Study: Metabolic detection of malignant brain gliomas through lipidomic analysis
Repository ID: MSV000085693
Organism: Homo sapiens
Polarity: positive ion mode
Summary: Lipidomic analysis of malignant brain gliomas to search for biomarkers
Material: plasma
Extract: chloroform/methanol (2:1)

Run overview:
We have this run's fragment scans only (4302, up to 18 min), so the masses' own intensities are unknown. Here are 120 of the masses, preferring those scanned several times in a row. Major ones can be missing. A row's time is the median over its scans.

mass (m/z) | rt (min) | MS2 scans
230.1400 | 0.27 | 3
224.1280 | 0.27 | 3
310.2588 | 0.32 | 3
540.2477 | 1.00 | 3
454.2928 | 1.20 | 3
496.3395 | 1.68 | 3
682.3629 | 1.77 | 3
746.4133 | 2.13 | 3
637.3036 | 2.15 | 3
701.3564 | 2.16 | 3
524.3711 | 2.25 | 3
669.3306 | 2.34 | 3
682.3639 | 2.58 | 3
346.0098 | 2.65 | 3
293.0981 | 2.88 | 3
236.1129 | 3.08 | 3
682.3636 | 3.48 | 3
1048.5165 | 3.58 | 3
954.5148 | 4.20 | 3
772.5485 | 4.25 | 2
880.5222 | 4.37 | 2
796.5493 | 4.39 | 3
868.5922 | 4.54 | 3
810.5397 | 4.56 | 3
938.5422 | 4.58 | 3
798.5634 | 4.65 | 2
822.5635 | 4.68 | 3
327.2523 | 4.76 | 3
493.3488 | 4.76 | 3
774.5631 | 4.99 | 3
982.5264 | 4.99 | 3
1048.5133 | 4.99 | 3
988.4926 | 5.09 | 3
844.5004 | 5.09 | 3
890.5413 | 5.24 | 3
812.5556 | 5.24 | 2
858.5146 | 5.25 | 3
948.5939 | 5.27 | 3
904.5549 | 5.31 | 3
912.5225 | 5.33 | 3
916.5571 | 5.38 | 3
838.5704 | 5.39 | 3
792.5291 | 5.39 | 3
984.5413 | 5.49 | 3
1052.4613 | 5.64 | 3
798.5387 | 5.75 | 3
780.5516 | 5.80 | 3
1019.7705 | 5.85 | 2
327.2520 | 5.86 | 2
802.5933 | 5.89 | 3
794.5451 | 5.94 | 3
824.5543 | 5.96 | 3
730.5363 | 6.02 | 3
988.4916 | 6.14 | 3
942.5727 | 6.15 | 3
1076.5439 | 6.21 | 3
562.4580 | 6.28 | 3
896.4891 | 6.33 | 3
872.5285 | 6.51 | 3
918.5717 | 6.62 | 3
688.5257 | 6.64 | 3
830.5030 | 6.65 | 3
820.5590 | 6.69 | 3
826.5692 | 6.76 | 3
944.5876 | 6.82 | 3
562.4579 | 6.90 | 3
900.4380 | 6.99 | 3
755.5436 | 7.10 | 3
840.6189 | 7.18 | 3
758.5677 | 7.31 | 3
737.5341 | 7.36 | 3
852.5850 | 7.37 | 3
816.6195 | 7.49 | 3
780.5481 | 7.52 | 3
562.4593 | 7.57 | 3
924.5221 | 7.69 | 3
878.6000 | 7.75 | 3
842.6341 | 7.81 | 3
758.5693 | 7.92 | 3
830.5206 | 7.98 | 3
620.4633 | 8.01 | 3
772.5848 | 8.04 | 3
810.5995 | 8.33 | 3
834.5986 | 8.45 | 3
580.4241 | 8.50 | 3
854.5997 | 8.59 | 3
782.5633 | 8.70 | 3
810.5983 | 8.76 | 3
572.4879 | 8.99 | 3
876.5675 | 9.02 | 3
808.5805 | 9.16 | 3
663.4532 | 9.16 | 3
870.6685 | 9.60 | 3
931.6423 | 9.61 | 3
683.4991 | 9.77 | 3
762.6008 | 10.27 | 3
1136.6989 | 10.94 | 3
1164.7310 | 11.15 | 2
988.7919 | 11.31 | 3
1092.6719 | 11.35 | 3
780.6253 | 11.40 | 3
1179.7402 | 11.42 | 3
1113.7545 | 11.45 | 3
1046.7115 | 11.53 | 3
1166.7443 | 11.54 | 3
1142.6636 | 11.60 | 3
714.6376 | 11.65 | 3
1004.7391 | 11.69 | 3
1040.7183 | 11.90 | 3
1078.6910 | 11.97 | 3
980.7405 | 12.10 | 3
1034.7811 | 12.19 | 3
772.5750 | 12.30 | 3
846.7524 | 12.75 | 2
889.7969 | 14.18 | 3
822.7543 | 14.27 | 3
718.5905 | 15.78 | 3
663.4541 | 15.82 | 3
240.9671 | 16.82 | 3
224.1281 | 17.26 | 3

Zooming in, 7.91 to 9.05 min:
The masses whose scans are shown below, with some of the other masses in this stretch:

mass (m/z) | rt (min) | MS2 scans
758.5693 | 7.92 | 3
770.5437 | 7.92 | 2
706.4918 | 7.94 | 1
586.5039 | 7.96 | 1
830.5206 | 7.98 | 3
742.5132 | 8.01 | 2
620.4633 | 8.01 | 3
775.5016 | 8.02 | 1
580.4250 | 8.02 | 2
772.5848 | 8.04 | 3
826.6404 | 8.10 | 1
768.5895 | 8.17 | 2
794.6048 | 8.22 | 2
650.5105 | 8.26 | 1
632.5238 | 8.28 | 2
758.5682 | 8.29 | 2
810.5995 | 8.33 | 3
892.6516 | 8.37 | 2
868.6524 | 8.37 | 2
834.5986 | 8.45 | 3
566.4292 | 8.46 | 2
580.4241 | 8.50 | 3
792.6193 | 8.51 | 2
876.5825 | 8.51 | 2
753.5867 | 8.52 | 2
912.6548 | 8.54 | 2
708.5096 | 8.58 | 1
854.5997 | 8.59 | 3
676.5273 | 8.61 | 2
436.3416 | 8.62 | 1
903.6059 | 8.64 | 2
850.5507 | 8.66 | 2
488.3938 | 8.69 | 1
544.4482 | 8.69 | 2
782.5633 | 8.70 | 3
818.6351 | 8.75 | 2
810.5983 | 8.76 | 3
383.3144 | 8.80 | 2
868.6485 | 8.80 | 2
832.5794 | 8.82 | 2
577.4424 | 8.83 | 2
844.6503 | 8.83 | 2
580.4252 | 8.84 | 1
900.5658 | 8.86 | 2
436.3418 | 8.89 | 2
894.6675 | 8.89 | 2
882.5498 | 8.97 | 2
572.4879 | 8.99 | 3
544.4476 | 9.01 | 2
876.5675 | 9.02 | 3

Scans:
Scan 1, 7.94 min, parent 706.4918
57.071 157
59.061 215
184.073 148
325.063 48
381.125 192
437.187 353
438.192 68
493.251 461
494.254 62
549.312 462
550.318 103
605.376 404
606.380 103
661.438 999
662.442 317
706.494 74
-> Neutral losses: C2H7N to 661.438. Fragments with one fitting formula: 59.061 C2H7N2+, 57.071 C4H9+. No confident formula. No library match.

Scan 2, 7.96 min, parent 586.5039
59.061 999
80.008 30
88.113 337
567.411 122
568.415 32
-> Fragments with one fitting formula: 88.113 C5H14N+, 59.061 C2H7N2+. No confident formula. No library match.

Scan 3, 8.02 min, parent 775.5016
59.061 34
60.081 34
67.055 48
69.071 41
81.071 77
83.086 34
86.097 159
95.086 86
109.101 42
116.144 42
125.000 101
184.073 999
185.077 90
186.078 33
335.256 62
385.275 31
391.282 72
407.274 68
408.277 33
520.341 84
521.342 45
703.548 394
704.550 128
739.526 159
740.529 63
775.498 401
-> Neutral losses: HCl to 739.526. Fragments with one fitting formula: 95.086 C7H11+, 86.097 C5H12N+, 81.071 C6H9+. No confident formula. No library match.

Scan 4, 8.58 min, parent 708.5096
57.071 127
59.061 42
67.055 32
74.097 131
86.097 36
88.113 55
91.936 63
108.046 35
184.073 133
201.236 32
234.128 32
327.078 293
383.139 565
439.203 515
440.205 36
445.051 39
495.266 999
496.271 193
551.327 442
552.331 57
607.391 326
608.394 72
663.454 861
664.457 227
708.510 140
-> Neutral losses: C2H7N to 663.454. Fragments with one fitting formula: 88.113 C5H14N+, 74.097 C4H12N+, 57.071 C4H9+. No confident formula. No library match.

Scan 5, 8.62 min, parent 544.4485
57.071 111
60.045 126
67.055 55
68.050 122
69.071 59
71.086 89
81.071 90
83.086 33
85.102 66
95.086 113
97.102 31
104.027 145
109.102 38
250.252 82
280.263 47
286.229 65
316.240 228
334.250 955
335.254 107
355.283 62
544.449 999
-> Candidate ion formulas, none certain: C31H63NO4P+, score 0.77. The first would be C31H62NO4P as [M+H]+. Assuming C31H63NO4P+: assigned ions: 334.250 C17H37NO3P+, 280.263 C18H34NO+, 250.252 C17H32N+, 95.086 C7H11+, 85.102 C6H13+, 81.071 C6H9+, 71.086 C5H11+, 69.071 C5H9+, 68.050 C4H6N+, 67.055 C5H7+, 60.045 C2H6NO+, 57.071 C4H9+. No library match.

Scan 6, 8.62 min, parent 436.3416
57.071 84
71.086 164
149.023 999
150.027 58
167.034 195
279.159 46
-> C26H46NO4+; most likely C26H42O4 as [M+NH4]+. No structure assigned. Likely class: Benzene and substituted derivatives.
Ranked candidates for C26H42O4 [M+NH4]+: Dinonyl phthalate, CCCCCCCCCOC(=O)c1ccccc1C(=O)OCCCCCCCCC, p=0.11 | Octyl decyl phthalate, CCCCCCCCCCOC(=O)c1ccccc1C(=O)OCCCCCCCC, p=0.05 | 1-O-heptyl 2-O-undecyl benzene-1,2-dicarboxylate, CCCCCCCCCCCOC(=O)c1ccccc1C(=O)OCCCCCCC, p=0.04 | bis(2-ethylheptyl) benzene-1,2-dicarboxylate, CCCCCC(CC)COC(=O)c1ccccc1C(=O)OCC(CC)CCCCC, p=0.03 | other, p=0.77
Peak assignments: 279.159 C16H23O4+ | 167.034 C8H7O4+ | 149.023 C8H5O3+ | 71.086 C5H11+ | 57.071 C4H9+

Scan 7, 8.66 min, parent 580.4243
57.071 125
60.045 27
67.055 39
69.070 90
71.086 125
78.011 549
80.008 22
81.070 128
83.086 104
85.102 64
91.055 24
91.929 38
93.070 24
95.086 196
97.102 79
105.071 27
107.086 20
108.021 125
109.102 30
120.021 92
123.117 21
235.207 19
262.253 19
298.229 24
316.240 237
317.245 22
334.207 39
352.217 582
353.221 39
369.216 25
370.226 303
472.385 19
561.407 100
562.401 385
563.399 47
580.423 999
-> Fragments with one fitting formula: 109.102 C8H13+, 97.102 C7H13+, 95.086 C7H11+, 85.102 C6H13+, 83.086 C6H11+, 81.070 C6H9+, 71.086 C5H11+, 69.070 C5H9+, 67.055 C5H7+, 57.071 C4H9+. No confident formula. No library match.

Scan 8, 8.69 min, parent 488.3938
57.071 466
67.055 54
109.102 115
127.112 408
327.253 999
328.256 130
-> Tentative composition C27H54NO6+.
Peak assignments: 327.253 C19H35O4+ | 127.112 C8H15O+ | 109.102 C8H13+ | 67.055 C5H7+ | 57.071 C4H9+

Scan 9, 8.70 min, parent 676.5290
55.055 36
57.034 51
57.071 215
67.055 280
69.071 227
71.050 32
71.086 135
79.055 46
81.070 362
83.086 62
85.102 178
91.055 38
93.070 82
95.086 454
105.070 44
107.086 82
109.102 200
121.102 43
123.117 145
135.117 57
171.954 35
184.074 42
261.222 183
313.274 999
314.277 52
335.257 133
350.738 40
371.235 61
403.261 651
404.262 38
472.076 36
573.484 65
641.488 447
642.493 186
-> Candidate ion formulas, none certain: C37H75NO7P+, score 0.57. The first would be C37H74NO7P as [M+H]+. Assuming C37H75NO7P+: fragments: 641.488 C37H70O6P+, 403.261 C21H40O5P+, 371.235 C20H36O4P+, 335.257 C21H35O3+, 313.274 C19H37O3+, 261.222 C18H29O+, 184.074 C5H15NO4P+, 135.117 C10H15+, 123.117 C9H15+, 121.102 C9H13+, 109.102 C8H13+, 107.086 C8H11+, 105.070 C8H9+, 95.086 C7H11+, 93.070 C7H9+, 85.102 C6H13+, 83.086 C6H11+, 81.070 C6H9+, 79.055 C6H7+, 71.086 C5H11+, 69.071 C5H9+, 67.055 C5H7+, 57.071 C4H9+, 57.034 C3H5O+. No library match.

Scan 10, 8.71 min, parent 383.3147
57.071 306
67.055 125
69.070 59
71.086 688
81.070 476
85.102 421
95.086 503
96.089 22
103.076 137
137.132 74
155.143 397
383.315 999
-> C23H43O4+; most likely C23H44O5 as [M+H-H2O]+. No structure assigned. Likely class: Glycerolipids.
Peak assignments: 383.315 precursor | 155.143 C10H19O+ | 137.132 C10H17+ | 103.076 C5H11O2+ | 95.086 C7H11+ | 85.102 C6H13+ | 81.070 C6H9+ | 71.086 C5H11+ | 69.070 C5H9+ | 67.055 C5H7+ | 57.071 C4H9+

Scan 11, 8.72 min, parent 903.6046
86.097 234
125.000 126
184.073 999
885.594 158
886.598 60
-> Neutral losses: H2O to 885.594. Fragments with one fitting formula: 86.097 C5H12N+. No confident formula. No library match.

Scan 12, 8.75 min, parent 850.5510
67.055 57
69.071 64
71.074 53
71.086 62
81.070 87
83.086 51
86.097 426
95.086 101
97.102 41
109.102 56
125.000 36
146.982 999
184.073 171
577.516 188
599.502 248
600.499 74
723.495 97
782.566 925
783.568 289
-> Fragments with one fitting formula: 109.102 C8H13+, 95.086 C7H11+, 86.097 C5H12N+, 83.086 C6H11+, 81.070 C6H9+, 71.086 C5H11+, 69.071 C5H9+, 67.055 C5H7+. No confident formula. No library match.

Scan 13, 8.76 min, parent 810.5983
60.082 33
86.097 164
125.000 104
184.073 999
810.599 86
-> Level 3: PC 38:4 | C46H84NO8P | [M+H]+. Only the total of carbons and double bonds is known.
Peak assignments: 810.599 precursor | 184.073 C5H15NO4P+ | 125.000 C2H6O4P+ | 86.097 C5H12N+

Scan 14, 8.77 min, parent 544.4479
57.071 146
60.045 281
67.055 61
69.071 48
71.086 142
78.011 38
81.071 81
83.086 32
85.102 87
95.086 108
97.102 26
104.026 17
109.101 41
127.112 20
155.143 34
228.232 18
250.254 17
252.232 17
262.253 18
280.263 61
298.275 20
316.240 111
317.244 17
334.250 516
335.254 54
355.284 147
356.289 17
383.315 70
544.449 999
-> Candidate ion formulas, none certain: C31H63NO4P+, score 0.77; C33H58N3O3+, score 0.22. The first would be C31H62NO4P as [M+H]+. Assuming C31H63NO4P+: fragments: 334.250 C17H37NO3P+, 280.263 C18H34NO+, 155.143 C10H19O+, 109.101 C8H13+, 97.102 C7H13+, 95.086 C7H11+, 85.102 C6H13+, 83.086 C6H11+, 81.071 C6H9+, 71.086 C5H11+, 69.071 C5H9+, 67.055 C5H7+, 60.045 C2H6NO+, 57.071 C4H9+. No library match.

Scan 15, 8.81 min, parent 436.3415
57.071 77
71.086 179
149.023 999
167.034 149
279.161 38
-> C26H46NO4+; most likely C26H42O4 as [M+NH4]+. No structure assigned. Likely class: Benzene and substituted derivatives.
Ranked candidates for C26H42O4 [M+NH4]+: Dinonyl phthalate, CCCCCCCCCOC(=O)c1ccccc1C(=O)OCCCCCCCCC, p=0.11 | Octyl decyl phthalate, CCCCCCCCCCOC(=O)c1ccccc1C(=O)OCCCCCCCC, p=0.05 | 1-O-heptyl 2-O-undecyl benzene-1,2-dicarboxylate, CCCCCCCCCCCOC(=O)c1ccccc1C(=O)OCCCCCCC, p=0.04 | bis(2-ethylheptyl) benzene-1,2-dicarboxylate, CCCCCC(CC)COC(=O)c1ccccc1C(=O)OCC(CC)CCCCC, p=0.03 | other, p=0.77
Peak assignments: 167.034 C8H7O4+ | 149.023 C8H5O3+ | 71.086 C5H11+ | 57.071 C4H9+

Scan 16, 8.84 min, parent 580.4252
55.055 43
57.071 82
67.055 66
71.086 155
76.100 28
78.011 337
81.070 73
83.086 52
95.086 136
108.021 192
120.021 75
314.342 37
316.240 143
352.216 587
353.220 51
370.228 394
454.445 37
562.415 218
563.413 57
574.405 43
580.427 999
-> Neutral losses: H2O to 562.415. Fragments with one fitting formula: 95.086 C7H11+, 83.086 C6H11+, 81.070 C6H9+, 71.086 C5H11+, 67.055 C5H7+, 57.071 C4H9+, 55.055 C4H7+. No confident formula. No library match.

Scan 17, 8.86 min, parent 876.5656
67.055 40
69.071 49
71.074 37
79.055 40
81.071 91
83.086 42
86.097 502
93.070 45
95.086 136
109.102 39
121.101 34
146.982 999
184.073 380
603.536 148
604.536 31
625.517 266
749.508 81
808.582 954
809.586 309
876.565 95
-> Fragments with one fitting formula: 95.086 C7H11+, 86.097 C5H12N+, 81.071 C6H9+. No confident formula. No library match.

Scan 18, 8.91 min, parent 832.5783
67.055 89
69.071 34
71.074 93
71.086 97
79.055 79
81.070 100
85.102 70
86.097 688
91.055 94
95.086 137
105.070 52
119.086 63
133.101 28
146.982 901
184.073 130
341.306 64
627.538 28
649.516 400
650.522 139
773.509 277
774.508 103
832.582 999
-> Elutes with scan 13, and the two masses fit one molecule, C46H84NO8P, as [M+H]+ there and [M+Na]+ here. So this ion is probably C46H84NNaO8P+.
Peak assignments: 832.582 precursor | 774.508 C42H74NNaO8P+ loss of C4H10 | 773.509 C43H75NaO8P+ loss of C3H9N | 341.306 C21H41O3+ | 146.982 C2H5NaO4P+ | 119.086 C9H11+ | 105.070 C8H9+ | 95.086 C7H11+ | 91.055 C7H7+ | 86.097 C5H12N+ | 85.102 C6H13+ | 81.070 C6H9+ | 79.055 C6H7+ | 71.086 C5H11+ | 67.055 C5H7+

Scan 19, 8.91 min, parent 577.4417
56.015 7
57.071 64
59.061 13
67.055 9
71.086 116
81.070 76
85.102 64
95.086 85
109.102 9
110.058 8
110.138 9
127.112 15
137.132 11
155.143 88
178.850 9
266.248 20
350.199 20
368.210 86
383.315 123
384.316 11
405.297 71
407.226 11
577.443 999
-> Tentative composition C33H62NaO6+.
Peak assignments: 577.443 precursor | 405.297 C23H42NaO4+ | 155.143 C10H19O+ | 137.132 C10H17+ | 127.112 C8H15O+ | 109.102 C8H13+ | 95.086 C7H11+ | 85.102 C6H13+ | 81.070 C6H9+ | 71.086 C5H11+ | 67.055 C5H7+ | 57.071 C4H9+

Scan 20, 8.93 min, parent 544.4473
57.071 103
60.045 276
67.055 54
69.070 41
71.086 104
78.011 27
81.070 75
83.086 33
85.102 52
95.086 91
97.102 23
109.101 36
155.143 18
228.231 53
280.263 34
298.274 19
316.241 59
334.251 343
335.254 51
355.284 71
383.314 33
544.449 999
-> Candidate ion formulas, none certain: C31H63NO4P+, score 0.74; C33H58N3O3+, score 0.12. The first would be C31H62NO4P as [M+H]+. Assuming C31H63NO4P+: assigned product ions: 334.251 C17H37NO3P+, 280.263 C18H34NO+, 228.231 C14H30NO+, 155.143 C10H19O+, 109.101 C8H13+, 97.102 C7H13+, 95.086 C7H11+, 85.102 C6H13+, 83.086 C6H11+, 81.070 C6H9+, 71.086 C5H11+, 69.070 C5H9+, 67.055 C5H7+, 60.045 C2H6NO+, 57.071 C4H9+. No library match.

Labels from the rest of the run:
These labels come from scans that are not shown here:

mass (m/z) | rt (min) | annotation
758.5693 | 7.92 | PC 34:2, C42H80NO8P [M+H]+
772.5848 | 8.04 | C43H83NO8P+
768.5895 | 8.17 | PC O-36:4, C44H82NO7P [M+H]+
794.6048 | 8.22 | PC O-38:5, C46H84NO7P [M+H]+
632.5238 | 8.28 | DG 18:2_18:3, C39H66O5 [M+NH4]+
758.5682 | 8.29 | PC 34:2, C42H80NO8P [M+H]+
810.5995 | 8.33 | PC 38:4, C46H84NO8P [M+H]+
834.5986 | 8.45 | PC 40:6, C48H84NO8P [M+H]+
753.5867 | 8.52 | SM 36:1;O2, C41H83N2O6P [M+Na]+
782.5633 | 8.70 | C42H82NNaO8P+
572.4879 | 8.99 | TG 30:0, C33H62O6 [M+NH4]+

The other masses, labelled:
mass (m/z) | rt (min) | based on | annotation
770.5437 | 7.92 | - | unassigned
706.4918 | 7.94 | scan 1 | unassigned
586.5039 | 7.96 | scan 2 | unassigned
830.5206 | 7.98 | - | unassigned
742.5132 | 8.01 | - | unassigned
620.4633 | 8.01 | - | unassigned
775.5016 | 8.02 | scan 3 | unassigned
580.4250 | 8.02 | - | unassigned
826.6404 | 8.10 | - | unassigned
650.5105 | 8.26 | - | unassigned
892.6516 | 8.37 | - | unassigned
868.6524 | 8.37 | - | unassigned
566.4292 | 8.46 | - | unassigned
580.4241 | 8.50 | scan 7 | unassigned
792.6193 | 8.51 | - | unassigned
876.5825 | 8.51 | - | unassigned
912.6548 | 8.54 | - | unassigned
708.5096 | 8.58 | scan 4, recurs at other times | unassigned (perhaps background, or a peak's tail)
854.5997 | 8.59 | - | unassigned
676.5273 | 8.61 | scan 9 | unassigned
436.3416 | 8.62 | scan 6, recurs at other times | probably C26H42O4 [M+NH4]+ (perhaps background, or a peak's tail)
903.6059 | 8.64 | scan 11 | unassigned
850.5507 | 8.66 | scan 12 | unassigned
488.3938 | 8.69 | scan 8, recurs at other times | tentatively C27H54NO6+ (perhaps background, or a peak's tail)
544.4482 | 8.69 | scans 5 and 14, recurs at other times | unassigned (perhaps background, or a peak's tail)
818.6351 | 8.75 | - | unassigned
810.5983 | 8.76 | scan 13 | PC 38:4, C46H84NO8P [M+H]+
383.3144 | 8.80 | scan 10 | probably C23H44O5 [M+H-H2O]+
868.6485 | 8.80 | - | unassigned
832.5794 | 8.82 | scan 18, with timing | probably [M+Na]+ of the molecule that gives 810.5983 (PC 38:4)
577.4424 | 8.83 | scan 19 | tentatively C33H62NaO6+
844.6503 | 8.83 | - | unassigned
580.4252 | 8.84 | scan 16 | unassigned
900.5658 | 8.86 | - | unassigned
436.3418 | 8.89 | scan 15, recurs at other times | probably C26H42O4 [M+NH4]+ (perhaps background, or a peak's tail)
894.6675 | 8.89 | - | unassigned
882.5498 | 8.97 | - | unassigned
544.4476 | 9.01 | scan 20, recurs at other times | unassigned (perhaps background, or a peak's tail)
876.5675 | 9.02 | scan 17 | unassigned

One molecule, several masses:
- At 8.76 min, 2 masses probably come from one molecule, PC 38:4 (C46H84NO8P): 810.5983 [M+H]+ and 832.5794 [M+Na]+.